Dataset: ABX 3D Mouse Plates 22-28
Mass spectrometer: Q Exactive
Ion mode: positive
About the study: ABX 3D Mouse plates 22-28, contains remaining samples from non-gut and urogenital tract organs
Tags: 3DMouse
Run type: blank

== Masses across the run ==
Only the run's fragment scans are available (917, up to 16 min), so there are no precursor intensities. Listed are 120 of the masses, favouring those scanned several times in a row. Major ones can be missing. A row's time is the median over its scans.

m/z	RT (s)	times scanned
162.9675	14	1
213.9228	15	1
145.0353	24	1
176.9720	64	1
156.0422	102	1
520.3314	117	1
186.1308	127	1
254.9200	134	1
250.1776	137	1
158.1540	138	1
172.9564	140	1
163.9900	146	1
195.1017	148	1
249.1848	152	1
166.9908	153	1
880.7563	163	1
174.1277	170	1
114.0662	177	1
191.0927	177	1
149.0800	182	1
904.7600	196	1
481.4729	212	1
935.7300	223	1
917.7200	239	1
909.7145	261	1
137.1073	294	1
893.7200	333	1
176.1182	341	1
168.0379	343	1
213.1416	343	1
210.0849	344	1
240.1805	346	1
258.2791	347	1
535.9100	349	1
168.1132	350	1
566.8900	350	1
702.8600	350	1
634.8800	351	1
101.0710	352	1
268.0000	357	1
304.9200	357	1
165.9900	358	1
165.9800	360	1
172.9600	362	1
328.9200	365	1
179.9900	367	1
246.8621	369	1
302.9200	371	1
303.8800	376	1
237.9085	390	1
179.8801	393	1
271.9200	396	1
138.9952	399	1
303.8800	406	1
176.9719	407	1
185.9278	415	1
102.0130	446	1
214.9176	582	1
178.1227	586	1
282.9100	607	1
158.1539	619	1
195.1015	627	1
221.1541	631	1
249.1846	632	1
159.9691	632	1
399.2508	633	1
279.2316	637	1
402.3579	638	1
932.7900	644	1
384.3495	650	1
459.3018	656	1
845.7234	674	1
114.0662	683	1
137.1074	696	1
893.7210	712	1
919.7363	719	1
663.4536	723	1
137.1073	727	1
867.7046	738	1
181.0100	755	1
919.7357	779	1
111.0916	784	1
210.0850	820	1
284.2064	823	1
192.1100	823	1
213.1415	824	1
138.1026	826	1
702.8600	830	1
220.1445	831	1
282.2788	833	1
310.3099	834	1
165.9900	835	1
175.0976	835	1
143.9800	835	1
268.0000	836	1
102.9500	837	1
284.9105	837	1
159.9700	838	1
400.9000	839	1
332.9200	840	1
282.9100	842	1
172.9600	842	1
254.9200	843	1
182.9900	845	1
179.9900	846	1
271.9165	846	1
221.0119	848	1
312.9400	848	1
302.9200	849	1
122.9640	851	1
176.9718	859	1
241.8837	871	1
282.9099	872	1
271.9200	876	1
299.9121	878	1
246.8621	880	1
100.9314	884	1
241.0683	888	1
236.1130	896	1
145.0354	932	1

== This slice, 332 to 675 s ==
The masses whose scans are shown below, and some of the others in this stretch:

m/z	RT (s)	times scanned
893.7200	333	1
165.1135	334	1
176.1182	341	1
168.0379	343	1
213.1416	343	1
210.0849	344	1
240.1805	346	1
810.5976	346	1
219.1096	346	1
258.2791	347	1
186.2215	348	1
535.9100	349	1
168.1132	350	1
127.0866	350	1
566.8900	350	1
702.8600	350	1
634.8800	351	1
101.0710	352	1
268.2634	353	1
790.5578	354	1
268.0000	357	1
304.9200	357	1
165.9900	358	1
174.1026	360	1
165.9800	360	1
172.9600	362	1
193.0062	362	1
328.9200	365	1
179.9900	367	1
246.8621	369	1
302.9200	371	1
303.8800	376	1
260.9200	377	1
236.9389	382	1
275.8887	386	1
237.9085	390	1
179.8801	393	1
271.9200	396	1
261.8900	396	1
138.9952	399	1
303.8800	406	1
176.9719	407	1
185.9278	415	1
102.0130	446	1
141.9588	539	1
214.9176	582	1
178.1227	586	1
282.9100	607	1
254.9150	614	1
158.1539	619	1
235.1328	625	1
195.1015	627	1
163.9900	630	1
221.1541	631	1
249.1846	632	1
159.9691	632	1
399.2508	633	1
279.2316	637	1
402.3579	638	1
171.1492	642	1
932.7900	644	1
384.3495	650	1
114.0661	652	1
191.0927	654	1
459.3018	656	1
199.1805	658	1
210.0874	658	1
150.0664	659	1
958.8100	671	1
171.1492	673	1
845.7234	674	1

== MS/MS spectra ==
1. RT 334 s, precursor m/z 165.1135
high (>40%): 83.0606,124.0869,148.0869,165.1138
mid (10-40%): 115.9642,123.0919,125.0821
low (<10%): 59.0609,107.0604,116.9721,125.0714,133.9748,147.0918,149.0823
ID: Ion formula C8H13N4+; adduct and structure open. Confidence 1.00.
Annotated peaks: 59.0609 C2H7N2+ | 83.0606 C4H7N2+ loss of C4H6N2 | 107.0604 C6H7N2+ loss of C2H6N2 | 123.0919 C7H11N2+ loss of CH2N2 | 124.0869 C6H10N3+ loss of C2H3N | 125.0821 C5H9N4+ loss of C3H4 | 148.0869 C8H10N3+ loss of NH3 | 149.0823 C7H9N4+ loss of CH4 | 165.1138 C8H13N4+ precursor

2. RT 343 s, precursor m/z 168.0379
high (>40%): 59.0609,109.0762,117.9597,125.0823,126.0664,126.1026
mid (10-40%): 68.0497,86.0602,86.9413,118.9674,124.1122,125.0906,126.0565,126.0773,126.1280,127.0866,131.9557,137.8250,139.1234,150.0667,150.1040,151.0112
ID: Mass differences fit NH3 to 151.0112. Fragments with one fitting formula: 59.0609 C2H7N2+. Formula: undetermined. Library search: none.

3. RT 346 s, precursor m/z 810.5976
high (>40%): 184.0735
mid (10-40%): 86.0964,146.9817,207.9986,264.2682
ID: Likely formula C46H84NO8P ([M+H]+, ion C46H85NO8P+). This scan alone may not settle the call. Confidence 0.72.
Annotated peaks: 86.0964 C5H12N+ | 184.0735 C5H15NO4P+ | 264.2682 C18H34N+

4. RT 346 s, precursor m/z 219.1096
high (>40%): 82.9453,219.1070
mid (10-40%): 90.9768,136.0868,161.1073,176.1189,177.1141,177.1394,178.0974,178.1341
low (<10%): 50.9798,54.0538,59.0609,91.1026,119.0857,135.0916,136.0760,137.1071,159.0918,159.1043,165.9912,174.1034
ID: Fragments with one fitting formula: 137.1071 C8H13N2+, 136.0760 C8H10NO+, 135.0916 C8H11N2+, 119.0857 C9H11+, 59.0609 C2H7N2+. Formula: undetermined. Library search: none.

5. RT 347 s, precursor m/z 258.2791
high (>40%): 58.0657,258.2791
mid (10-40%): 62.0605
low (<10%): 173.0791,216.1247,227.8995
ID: Ion formula C16H36NO+; adduct and structure open. Confidence 0.99.
Annotated peaks: 58.0657 C3H8N+ | 62.0605 C2H8NO+ | 258.2791 C16H36NO+ precursor

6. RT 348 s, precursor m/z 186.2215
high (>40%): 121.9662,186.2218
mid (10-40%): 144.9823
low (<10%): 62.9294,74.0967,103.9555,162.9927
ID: Tentative composition C12H28N+.

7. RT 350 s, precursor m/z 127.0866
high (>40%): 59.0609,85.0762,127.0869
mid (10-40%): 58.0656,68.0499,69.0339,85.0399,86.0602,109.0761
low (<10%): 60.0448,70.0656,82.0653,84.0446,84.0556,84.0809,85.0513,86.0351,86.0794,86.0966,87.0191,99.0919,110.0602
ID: Ion formula C6H11N2O+; adduct and structure open. Confidence 1.00.
Annotated peaks: 58.0656 C3H8N+ loss of C3H3NO | 59.0609 C2H7N2+ loss of C4H4O | 60.0448 C2H6NO+ loss of C4H5N | 68.0499 C4H6N+ loss of C2H5NO | 69.0339 C4H5O+ loss of C2H6N2 | 70.0656 C4H8N+ loss of C2H3NO | 82.0653 C5H8N+ loss of CH3NO | 84.0446 C4H6NO+ loss of C2H5N | 84.0809 C5H10N+ loss of HNCO | 85.0399 C3H5N2O+ loss of C3H6 | 85.0762 C4H9N2+ loss of C2H2O | 86.0602 C4H8NO+ loss of C2H3N | 99.0919 C5H11N2+ loss of CO | 109.0761 C6H9N2+ loss of H2O | 110.0602 C6H8NO+ loss of NH3 | 127.0869 C6H11N2O+ precursor

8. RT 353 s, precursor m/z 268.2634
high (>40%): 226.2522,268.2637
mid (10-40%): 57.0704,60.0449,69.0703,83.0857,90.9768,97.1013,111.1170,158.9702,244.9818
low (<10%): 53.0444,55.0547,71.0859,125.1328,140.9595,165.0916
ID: Tentative composition C17H34NO+. Confidence 0.88.
Annotated peaks: 55.0547 C4H7+ | 57.0704 C4H9+ | 60.0449 C2H6NO+ | 69.0703 C5H9+ | 71.0859 C5H11+ | 83.0857 C6H11+ | 97.1013 C7H13+ | 111.1170 C8H15+ | 125.1328 C9H17+ | 226.2522 C15H32N+ loss of C2H2O | 268.2637 C17H34NO+ precursor

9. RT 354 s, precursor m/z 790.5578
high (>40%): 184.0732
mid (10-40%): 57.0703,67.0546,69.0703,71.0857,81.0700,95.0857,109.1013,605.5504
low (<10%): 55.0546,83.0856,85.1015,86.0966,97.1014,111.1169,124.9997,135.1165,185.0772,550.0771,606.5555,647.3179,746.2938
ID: Level 3: PS 36:1 | C42H80NO10P | [M+H]+.
Annotated peaks: 55.0546 C4H7+ | 57.0703 C4H9+ | 67.0546 C5H7+ | 69.0703 C5H9+ | 71.0857 C5H11+ | 81.0700 C6H9+ | 83.0856 C6H11+ | 85.1015 C6H13+ | 95.0857 C7H11+ | 97.1014 C7H13+ | 109.1013 C8H13+ | 111.1169 C8H15+ | 135.1165 C10H15+ | 605.5504 C39H73O4+

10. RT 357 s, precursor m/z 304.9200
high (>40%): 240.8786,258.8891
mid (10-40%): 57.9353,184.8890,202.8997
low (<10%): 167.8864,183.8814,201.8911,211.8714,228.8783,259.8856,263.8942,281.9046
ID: Reads as inorganic or metal-containing ion. Confidence 0.80.

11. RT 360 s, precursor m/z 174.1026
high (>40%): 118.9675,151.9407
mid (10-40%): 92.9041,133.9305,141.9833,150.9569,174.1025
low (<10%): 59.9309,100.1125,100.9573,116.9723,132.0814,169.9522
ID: Fragments with one fitting formula: 132.0814 C9H10N+. Formula: undetermined. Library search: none.

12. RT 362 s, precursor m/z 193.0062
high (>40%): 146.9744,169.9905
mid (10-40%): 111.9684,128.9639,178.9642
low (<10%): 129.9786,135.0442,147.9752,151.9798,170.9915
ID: Reads as inorganic or metal-containing ion. Confidence 0.80.

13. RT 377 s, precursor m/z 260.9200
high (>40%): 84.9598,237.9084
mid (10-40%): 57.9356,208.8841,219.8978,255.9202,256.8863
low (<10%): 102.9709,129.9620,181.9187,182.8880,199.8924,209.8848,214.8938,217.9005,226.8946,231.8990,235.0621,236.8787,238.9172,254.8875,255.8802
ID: Reads as inorganic or metal-containing ion. Confidence 0.80.

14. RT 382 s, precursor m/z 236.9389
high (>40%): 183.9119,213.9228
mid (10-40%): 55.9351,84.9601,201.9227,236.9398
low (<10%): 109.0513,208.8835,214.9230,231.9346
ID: Reads as inorganic or metal-containing ion. Confidence 0.80.

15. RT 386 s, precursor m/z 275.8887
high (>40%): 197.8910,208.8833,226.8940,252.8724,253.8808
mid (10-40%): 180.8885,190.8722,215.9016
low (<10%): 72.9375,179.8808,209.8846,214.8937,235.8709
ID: Reads as inorganic or metal-containing ion. Confidence 0.80.

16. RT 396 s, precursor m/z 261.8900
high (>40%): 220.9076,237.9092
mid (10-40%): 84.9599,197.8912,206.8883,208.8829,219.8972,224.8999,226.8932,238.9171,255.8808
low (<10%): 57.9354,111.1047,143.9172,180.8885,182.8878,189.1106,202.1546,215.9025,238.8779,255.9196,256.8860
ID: Reads as inorganic or metal-containing ion. Confidence 0.80.

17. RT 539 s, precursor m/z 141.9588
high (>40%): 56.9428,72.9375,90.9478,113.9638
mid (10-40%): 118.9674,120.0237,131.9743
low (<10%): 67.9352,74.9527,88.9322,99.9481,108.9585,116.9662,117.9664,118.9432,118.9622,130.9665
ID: Reads as inorganic or metal-containing ion. Confidence 0.80.

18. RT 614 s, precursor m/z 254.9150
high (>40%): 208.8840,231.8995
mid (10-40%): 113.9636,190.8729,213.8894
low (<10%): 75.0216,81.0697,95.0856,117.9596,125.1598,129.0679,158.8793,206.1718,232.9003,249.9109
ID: Reads as inorganic or metal-containing ion. Confidence 0.80.

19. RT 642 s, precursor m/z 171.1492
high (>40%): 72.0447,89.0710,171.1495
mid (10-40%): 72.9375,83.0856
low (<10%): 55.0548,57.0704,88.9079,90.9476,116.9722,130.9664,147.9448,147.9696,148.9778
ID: Likely formula C9H18N2O ([M+H]+, ion C9H19N2O+). Confidence 0.98.
Annotated peaks: 55.0548 C4H7+ | 57.0704 C4H9+ | 72.0447 C3H6NO+ loss of C6H13N | 83.0856 C6H11+ loss of C3H8N2O | 89.0710 C3H9N2O+ loss of C6H10 | 171.1495 C9H19N2O+ precursor
Candidates for C9H18N2O [M+H]+, with the chance of each: 3-Cyclohexyl-1,1-dimethylurea, CN(C)C(=O)NC1CCCCC1, p=0.29 | not listed, p=0.71

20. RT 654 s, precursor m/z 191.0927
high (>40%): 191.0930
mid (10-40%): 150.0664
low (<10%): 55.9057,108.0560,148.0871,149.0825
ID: Ion formula C9H11N4O+; adduct and structure open. Confidence 1.00.
Annotated peaks: 108.0560 C5H6N3+ loss of C4H5NO | 148.0871 C8H10N3+ loss of HNCO | 149.0825 C7H9N4+ loss of C2H2O | 150.0664 C7H8N3O+ loss of C2H3N | 191.0930 C9H11N4O+ precursor

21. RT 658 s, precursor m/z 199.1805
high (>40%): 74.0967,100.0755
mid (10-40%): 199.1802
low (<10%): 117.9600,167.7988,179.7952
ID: Likely formula C11H22N2O ([M+H]+, ion C11H23N2O+). Confidence 0.97.
Annotated peaks: 74.0967 C4H12N+ | 100.0755 C5H10NO+ loss of C6H13N | 199.1802 C11H23N2O+ precursor
Candidates for C11H22N2O [M+H]+, with the chance of each: 3-cyclohexyl-1,1-diethylurea, CCN(CC)C(=O)NC1CCCCC1, p=0.14 | not listed, p=0.86

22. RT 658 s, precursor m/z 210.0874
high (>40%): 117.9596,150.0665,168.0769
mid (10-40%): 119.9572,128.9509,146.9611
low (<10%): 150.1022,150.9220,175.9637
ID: Likely formula C9H11N3O3 ([M+H]+, ion C9H12N3O3+). Confidence 0.73.
Annotated peaks: 150.0665 C7H8N3O+ loss of C2H4O2 | 168.0769 C7H10N3O2+ loss of C2H2O

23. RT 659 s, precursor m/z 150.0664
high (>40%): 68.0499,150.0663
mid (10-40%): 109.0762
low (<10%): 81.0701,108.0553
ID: Ion formula C7H8N3O+; adduct and structure open. Confidence 0.92.
Annotated peaks: 68.0499 C4H6N+ loss of C3H2N2O | 108.0553 C5H6N3+ loss of C2H2O | 150.0663 C7H8N3O+ precursor

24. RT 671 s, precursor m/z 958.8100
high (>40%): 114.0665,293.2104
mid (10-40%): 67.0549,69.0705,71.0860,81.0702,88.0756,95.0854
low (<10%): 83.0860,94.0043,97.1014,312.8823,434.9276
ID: Fragments with one fitting formula: 97.1014 C7H13+, 95.0854 C7H11+, 88.0756 C4H10NO+, 83.0860 C6H11+, 81.0702 C6H9+, 71.0860 C5H11+, 69.0705 C5H9+, 67.0549 C5H7+. Formula: undetermined. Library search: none.

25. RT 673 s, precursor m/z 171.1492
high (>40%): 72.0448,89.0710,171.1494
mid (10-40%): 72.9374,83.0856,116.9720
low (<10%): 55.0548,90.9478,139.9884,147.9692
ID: Likely formula C9H18N2O ([M+H]+, ion C9H19N2O+). Confidence 0.98.
Annotated peaks: 55.0548 C4H7+ | 72.0448 C3H6NO+ loss of C6H13N | 83.0856 C6H11+ loss of C3H8N2O | 89.0710 C3H9N2O+ loss of C6H10 | 171.1494 C9H19N2O+ precursor
Candidates for C9H18N2O [M+H]+, with the chance of each: 3-Cyclohexyl-1,1-dimethylurea, CN(C)C(=O)NC1CCCCC1, p=0.29 | not listed, p=0.71

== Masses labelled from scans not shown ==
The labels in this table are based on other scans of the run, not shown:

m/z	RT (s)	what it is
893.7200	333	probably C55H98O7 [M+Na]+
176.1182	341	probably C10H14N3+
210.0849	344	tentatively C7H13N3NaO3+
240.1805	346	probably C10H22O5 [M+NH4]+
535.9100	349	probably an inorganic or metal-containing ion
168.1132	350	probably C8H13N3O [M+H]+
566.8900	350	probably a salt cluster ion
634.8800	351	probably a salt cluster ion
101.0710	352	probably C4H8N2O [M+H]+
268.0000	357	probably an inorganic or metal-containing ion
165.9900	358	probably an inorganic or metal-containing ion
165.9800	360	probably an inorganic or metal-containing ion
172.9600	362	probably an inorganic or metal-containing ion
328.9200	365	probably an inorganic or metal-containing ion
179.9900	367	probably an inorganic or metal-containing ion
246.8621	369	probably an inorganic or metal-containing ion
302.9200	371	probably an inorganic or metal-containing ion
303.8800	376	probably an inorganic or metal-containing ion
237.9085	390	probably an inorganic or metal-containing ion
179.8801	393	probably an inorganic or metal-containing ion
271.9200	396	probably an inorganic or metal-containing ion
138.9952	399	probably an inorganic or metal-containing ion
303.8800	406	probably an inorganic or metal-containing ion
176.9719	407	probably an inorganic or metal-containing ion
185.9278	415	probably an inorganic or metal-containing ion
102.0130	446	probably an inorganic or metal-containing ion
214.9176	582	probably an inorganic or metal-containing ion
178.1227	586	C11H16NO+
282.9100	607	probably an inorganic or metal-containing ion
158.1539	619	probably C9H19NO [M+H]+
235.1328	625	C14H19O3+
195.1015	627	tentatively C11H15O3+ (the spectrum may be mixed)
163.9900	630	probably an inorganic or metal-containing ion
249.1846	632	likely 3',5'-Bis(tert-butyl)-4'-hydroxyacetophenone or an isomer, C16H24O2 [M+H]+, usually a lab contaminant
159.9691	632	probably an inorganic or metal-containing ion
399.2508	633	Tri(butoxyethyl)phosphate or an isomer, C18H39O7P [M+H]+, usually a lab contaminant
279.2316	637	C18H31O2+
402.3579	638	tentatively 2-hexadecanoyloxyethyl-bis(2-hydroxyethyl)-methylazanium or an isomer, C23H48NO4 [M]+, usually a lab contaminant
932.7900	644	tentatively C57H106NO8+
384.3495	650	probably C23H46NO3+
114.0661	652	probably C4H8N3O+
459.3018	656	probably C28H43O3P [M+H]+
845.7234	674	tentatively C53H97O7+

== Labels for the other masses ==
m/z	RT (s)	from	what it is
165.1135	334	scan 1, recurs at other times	C8H13N4+ (perhaps background, or a peak's tail)
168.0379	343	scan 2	unknown
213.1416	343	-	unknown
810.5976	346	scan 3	probably C46H84NO8P [M+H]+
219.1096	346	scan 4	unknown
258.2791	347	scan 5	C16H36NO+
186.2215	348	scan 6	tentatively C12H28N+
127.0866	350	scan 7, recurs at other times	C6H11N2O+ (perhaps background, or a peak's tail)
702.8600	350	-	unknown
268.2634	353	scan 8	tentatively C17H34NO+
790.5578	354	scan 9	PS 36:1, C42H80NO10P [M+H]+
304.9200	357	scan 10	probably an inorganic or metal-containing ion
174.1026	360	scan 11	unknown
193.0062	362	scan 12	probably an inorganic or metal-containing ion
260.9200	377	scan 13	probably an inorganic or metal-containing ion
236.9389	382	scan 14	probably an inorganic or metal-containing ion
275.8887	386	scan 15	probably an inorganic or metal-containing ion
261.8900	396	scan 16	probably an inorganic or metal-containing ion
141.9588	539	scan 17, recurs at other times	probably an inorganic or metal-containing ion (perhaps background, or a peak's tail)
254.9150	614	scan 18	probably an inorganic or metal-containing ion
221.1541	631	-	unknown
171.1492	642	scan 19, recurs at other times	probably C9H18N2O [M+H]+ (perhaps background, or a peak's tail)
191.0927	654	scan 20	C9H11N4O+
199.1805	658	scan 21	probably C11H22N2O [M+H]+
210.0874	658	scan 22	probably C9H11N3O3 [M+H]+
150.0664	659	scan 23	C7H8N3O+
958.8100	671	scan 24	unknown
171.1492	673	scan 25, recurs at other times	probably C9H18N2O [M+H]+ (perhaps background, or a peak's tail)